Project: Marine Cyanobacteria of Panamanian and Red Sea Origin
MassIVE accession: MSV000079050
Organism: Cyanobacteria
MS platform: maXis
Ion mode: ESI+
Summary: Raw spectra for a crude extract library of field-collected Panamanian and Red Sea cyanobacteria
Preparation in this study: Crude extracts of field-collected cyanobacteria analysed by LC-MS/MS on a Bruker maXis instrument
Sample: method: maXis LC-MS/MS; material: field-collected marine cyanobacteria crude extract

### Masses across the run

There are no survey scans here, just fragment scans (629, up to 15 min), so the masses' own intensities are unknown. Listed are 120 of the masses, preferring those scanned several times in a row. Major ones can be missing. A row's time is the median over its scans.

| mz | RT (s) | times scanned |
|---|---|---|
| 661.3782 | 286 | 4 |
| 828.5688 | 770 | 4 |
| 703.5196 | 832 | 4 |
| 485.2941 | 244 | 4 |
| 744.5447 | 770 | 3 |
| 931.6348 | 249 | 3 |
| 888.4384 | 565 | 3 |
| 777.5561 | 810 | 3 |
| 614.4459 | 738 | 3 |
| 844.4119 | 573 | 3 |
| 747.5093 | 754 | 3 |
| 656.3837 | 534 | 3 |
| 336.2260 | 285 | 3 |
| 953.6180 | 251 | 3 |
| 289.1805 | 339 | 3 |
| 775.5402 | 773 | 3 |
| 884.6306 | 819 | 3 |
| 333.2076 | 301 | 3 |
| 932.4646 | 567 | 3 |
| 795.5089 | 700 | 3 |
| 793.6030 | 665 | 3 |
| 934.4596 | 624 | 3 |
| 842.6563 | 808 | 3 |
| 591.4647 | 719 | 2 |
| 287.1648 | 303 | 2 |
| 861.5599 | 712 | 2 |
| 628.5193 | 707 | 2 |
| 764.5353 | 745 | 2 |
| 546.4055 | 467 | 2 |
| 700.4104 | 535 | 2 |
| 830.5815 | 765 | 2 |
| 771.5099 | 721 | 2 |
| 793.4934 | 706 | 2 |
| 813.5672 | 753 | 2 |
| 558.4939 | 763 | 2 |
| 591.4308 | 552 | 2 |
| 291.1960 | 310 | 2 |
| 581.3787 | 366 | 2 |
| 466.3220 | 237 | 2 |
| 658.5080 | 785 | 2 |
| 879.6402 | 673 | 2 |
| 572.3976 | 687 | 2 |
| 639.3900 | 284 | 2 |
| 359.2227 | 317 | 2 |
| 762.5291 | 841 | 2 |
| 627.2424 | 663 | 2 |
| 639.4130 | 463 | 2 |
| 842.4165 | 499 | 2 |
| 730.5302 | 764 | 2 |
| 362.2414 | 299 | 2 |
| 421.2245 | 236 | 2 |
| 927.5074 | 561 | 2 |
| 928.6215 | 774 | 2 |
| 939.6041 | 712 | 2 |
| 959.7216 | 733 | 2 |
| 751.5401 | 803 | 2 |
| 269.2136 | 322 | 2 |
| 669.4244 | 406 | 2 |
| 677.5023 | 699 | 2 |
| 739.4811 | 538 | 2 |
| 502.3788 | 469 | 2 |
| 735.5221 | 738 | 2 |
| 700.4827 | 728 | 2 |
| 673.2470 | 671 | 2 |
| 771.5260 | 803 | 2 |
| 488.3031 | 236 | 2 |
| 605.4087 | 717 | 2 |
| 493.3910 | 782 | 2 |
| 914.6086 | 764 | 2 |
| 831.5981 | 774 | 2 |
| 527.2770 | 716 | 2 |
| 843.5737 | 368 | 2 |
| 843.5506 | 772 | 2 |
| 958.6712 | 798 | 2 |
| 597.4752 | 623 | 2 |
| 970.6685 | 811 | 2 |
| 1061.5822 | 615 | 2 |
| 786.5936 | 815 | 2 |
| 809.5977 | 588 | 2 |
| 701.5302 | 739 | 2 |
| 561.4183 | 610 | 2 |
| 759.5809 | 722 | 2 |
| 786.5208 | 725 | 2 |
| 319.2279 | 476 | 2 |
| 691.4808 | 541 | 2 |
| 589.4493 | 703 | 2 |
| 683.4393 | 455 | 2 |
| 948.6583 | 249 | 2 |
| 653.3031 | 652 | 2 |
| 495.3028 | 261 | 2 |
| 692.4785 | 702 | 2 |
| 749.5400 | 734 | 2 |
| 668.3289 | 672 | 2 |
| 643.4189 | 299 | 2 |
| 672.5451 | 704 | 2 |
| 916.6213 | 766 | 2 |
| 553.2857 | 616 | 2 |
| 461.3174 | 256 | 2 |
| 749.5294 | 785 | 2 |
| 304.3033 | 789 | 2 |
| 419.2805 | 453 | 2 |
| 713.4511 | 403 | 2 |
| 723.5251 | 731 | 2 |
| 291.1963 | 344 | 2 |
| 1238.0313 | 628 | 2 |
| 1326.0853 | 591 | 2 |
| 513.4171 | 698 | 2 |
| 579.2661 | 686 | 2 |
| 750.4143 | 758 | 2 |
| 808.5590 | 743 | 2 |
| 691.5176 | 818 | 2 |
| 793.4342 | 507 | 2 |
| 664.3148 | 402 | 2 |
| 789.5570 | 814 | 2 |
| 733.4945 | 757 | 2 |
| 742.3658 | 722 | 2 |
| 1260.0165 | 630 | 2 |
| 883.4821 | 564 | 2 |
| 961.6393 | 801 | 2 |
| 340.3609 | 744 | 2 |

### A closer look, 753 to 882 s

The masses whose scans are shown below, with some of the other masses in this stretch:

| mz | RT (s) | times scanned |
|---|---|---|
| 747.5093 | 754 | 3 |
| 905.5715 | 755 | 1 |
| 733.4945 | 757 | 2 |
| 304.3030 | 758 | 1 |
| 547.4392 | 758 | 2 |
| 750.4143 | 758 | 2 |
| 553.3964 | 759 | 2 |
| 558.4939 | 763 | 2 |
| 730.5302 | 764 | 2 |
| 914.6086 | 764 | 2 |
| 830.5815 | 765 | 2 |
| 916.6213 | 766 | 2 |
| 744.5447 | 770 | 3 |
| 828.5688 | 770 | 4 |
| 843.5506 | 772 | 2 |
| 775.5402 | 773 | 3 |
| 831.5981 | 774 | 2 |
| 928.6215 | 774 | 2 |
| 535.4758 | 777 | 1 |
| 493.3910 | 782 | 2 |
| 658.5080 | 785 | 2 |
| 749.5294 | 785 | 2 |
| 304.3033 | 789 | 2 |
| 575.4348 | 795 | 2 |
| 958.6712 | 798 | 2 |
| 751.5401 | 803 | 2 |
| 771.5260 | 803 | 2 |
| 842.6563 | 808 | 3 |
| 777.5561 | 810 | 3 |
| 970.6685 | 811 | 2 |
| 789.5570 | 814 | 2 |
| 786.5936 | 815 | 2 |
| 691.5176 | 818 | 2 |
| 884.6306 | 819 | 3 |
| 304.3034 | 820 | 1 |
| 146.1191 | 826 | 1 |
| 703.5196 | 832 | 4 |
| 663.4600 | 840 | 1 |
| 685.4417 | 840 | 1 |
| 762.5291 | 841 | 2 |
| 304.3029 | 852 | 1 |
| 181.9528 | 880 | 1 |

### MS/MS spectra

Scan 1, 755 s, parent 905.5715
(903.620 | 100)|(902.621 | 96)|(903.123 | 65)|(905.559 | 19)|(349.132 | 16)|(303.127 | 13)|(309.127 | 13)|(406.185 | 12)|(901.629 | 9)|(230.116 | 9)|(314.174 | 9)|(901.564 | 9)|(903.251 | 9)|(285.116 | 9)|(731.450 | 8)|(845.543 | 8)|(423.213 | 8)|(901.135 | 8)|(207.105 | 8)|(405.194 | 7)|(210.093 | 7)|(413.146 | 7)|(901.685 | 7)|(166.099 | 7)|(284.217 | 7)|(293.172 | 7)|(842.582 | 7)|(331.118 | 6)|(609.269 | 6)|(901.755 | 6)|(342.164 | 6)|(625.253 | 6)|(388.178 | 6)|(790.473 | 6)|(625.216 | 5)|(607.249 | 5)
Ion formula probably C55H75N4O7+. What was isolated is the M+2 isotope of that ion.

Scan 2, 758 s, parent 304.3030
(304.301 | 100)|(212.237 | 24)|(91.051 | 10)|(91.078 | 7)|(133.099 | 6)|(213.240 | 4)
Ion formula probably C21H38N+.

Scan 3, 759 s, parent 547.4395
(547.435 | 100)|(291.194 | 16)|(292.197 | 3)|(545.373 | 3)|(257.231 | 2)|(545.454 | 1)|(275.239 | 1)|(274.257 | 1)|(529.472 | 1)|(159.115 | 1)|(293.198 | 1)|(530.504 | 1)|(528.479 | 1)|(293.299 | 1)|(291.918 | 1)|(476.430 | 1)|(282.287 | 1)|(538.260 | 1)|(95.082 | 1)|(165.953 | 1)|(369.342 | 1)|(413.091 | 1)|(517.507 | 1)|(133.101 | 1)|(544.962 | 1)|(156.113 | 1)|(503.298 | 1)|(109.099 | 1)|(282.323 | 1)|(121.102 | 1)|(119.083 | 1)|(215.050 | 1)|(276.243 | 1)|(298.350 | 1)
Ion formula probably C34H59O5+. A better scan would help confirm this. (p = 0.69).
Fragment ions:
  121.102 C9H13+
  133.101 C10H13+
  159.115 C12H15+
  275.239 C19H31O+
  291.194 C18H27O3+
  547.435 precursor
Candidates for C34H58O5 [M+H]+, with the chance of each:
  COc1cc(C=CC(=O)OCCCCCCCCCCCCCCCCCCCCCCCCO)ccc1O 28%
  none of these 72%

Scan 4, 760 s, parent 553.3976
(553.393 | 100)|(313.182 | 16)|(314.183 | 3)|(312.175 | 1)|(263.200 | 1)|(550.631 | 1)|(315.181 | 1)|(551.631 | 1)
Likely formula C30H58O5S ([M+Na]+, ion C30H58NaO5S+). (p = 0.71).
Candidates for C30H58O5S [M+Na]+, with the chance of each:
  Didodecyl 3,3'-sulphinylbispropionate, CCCCCCCCCCCCOC(=O)CC[S+]([O-])CCC(=O)OCCCCCCCCCCCC 37%
  none of these 63%

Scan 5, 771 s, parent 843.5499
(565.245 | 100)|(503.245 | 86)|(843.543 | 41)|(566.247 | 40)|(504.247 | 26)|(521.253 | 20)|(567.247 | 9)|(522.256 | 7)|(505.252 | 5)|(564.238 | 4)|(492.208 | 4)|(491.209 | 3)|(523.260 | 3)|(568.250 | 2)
Ion formula probably C53H71N4O5+. A better scan would help confirm this. (p = 0.61).
Fragment ions:
  503.245 C32H31N4O2+
  521.253 C32H33N4O3+
  565.245 C33H33N4O5+
  843.543 precursor
Candidates for C53H70N4O5 [M+H]+, with the chance of each:
  Aristophyll-C, C=Cc1c(C)c2cc3nc(c4c5[nH]c(cc6nc(cc1[nH]2)C(C)=C6CC)c(C)c5C(=O)OC4=O)C(CCC(=O)OCC=C(C)CCCC(C)CCCC(C)CCCC(C)C)C3C 21%
  C=CC1=C(C)c2cc3[nH]c(c4c5[nH]c(cc6nc(cc1n2)C(C)=C6CC)c(C)c5C(=O)OC4=O)C(CCC(=O)OCC(C)=CCCC(C)CCCC(C)CCCC(C)CC)C3C 3%
  none of these 76%

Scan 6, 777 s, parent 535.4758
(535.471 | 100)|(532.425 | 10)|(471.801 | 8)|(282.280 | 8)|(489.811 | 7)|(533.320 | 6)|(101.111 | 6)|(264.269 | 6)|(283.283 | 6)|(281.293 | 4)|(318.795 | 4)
Ion formula C32H64NaO4+; adduct and structure open. Another ion of the same compound would help confirm this.

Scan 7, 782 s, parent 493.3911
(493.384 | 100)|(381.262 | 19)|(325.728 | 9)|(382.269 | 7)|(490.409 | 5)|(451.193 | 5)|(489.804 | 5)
Ion formula probably C28H54NaO5+. A better scan would help confirm this. (p = 0.75).
Fragment ions:
  381.262 C20H38NaO5+
  493.384 precursor
Candidates for C28H54O5 [M+Na]+, with the chance of each:
  2-ethylhexyl 6-[6-(2-ethylhexoxy)-6-oxohexoxy]hexanoate, CCCCC(CC)COC(=O)CCCCCOCCCCCC(=O)OCC(CC)CCCC 13%
  none of these 87%

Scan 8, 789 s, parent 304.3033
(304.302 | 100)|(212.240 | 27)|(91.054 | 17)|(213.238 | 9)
Ion formula probably C21H38N+. (p = 0.79).
Fragment ions:
  91.054 C7H7+
  212.240 C14H30N+ (loss of C7H8)
  304.302 precursor

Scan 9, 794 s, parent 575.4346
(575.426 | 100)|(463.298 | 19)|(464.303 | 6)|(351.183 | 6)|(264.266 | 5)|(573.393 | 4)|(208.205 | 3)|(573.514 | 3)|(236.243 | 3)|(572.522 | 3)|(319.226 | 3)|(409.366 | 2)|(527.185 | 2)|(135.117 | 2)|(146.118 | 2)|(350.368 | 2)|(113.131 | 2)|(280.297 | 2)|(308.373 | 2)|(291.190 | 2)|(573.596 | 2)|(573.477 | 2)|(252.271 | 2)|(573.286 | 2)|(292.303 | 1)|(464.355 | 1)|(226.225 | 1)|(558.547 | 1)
Ion formula probably C33H60NaO6+. A better scan would help confirm this.

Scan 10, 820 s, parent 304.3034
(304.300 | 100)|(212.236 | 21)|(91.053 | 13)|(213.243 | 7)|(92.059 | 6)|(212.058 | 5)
Ion formula probably C21H38N+. (p = 0.79).
Fragment ions:
  91.053 C7H7+
  212.236 C14H30N+ (loss of C7H8)
  304.300 precursor

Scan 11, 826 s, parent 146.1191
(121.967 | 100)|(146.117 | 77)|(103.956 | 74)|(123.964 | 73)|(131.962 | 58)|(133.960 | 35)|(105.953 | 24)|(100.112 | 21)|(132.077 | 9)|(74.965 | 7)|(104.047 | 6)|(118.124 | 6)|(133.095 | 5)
Likely inorganic or metal-containing ion. (p = 0.80)

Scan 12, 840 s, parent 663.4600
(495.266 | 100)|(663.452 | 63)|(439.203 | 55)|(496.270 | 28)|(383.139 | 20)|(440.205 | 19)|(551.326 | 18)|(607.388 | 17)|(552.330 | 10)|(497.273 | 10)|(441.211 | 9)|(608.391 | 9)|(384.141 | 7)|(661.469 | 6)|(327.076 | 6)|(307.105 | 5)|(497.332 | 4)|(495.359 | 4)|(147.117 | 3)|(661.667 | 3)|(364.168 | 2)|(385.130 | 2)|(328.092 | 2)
[M+H]+ of C42H63O4P, probably Tris(2,4-di-tert-butylphenyl)phosphate, CC(C)(C)c1ccc(OP(=O)(Oc2ccc(C(C)(C)C)cc2C(C)(C)C)Oc2ccc(C(C)(C)C)cc2C(C)(C)C)c(C(C)(C)C)c1. (p = 0.74). Likely class: Organic phosphoric acids and derivatives.
Fragment ions:
  327.076 C18H16O4P+
  383.139 C22H24O4P+
  439.203 C26H32O4P+
  495.266 C30H40O4P+
  551.326 C34H48O4P+
  607.388 C38H56O4P+ (loss of C4H8)
  663.452 precursor
Candidates for C42H63O4P [M+H]+, with the chance of each:
  Tris(2,4-di-tert-butylphenyl)phosphate, CC(C)(C)c1ccc(OP(=O)(Oc2ccc(C(C)(C)C)cc2C(C)(C)C)Oc2ccc(C(C)(C)C)cc2C(C)(C)C)c(C(C)(C)C)c1 74%
  none of these 26%

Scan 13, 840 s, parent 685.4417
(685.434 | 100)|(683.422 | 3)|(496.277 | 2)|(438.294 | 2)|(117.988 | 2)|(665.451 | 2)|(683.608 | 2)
Elutes with scan 12, and together they fit one molecule, C42H63O4P, as [M+H]+ there and [M+Na]+ here. So this ion is probably C42H63NaO4P+.

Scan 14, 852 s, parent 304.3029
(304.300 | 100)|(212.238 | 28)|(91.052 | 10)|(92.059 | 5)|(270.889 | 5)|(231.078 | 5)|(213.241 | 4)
Ion formula C21H38N+; adduct and structure open. A better scan would help confirm this.

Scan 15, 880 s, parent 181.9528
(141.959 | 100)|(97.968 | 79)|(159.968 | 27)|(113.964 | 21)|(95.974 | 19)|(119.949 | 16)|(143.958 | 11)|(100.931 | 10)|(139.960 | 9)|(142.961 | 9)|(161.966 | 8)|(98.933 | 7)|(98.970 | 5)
Likely inorganic or metal-containing ion. (p = 0.80)

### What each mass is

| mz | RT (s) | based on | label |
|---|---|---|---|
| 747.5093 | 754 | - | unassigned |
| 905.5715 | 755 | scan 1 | perhaps an isotope peak of C55H75N4O7+ |
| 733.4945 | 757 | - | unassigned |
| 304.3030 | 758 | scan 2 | tentatively C21H38N+ |
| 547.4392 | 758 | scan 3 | tentatively C34H59O5+ |
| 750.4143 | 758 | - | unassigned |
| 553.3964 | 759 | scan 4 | probably C30H58O5S [M+Na]+ |
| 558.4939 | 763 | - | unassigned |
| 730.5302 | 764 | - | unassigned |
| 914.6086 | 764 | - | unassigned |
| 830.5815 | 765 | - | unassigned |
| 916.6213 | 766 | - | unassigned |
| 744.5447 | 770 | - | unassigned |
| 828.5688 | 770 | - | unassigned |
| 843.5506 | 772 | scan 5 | tentatively C53H71N4O5+ |
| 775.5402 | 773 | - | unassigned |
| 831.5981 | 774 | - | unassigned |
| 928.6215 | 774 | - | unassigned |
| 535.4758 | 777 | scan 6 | probably C32H64NaO4+ |
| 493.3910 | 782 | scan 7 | tentatively C28H54NaO5+ |
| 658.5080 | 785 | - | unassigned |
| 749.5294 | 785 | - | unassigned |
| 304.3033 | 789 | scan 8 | tentatively C21H38N+ |
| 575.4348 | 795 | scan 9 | tentatively C33H60NaO6+ |
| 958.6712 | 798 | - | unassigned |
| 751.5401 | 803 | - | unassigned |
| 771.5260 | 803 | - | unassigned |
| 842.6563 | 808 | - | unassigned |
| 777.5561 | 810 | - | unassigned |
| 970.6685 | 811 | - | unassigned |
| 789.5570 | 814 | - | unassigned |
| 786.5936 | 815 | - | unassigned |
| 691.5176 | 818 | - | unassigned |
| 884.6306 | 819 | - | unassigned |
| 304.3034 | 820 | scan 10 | tentatively C21H38N+ |
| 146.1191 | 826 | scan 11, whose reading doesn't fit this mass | unassigned |
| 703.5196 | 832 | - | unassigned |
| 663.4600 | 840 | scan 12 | likely Tris(2,4-di-tert-butylphenyl)phosphate, C42H63O4P [M+H]+, usually a lab contaminant |
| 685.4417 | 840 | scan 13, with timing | probably [M+Na]+ of the molecule that gives 663.4600 (likely Tris(2,4-di-tert-butylphenyl)phosphate), usually a lab contaminant |
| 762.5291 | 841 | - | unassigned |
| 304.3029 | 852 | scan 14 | probably C21H38N+ |
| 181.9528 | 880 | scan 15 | probably an inorganic or metal-containing ion |

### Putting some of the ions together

- At 840 s, 2 masses probably come from one molecule, likely Tris(2,4-di-tert-butylphenyl)phosphate (C42H63O4P), usually a lab contaminant: 663.4600 [M+H]+ and 685.4417 [M+Na]+.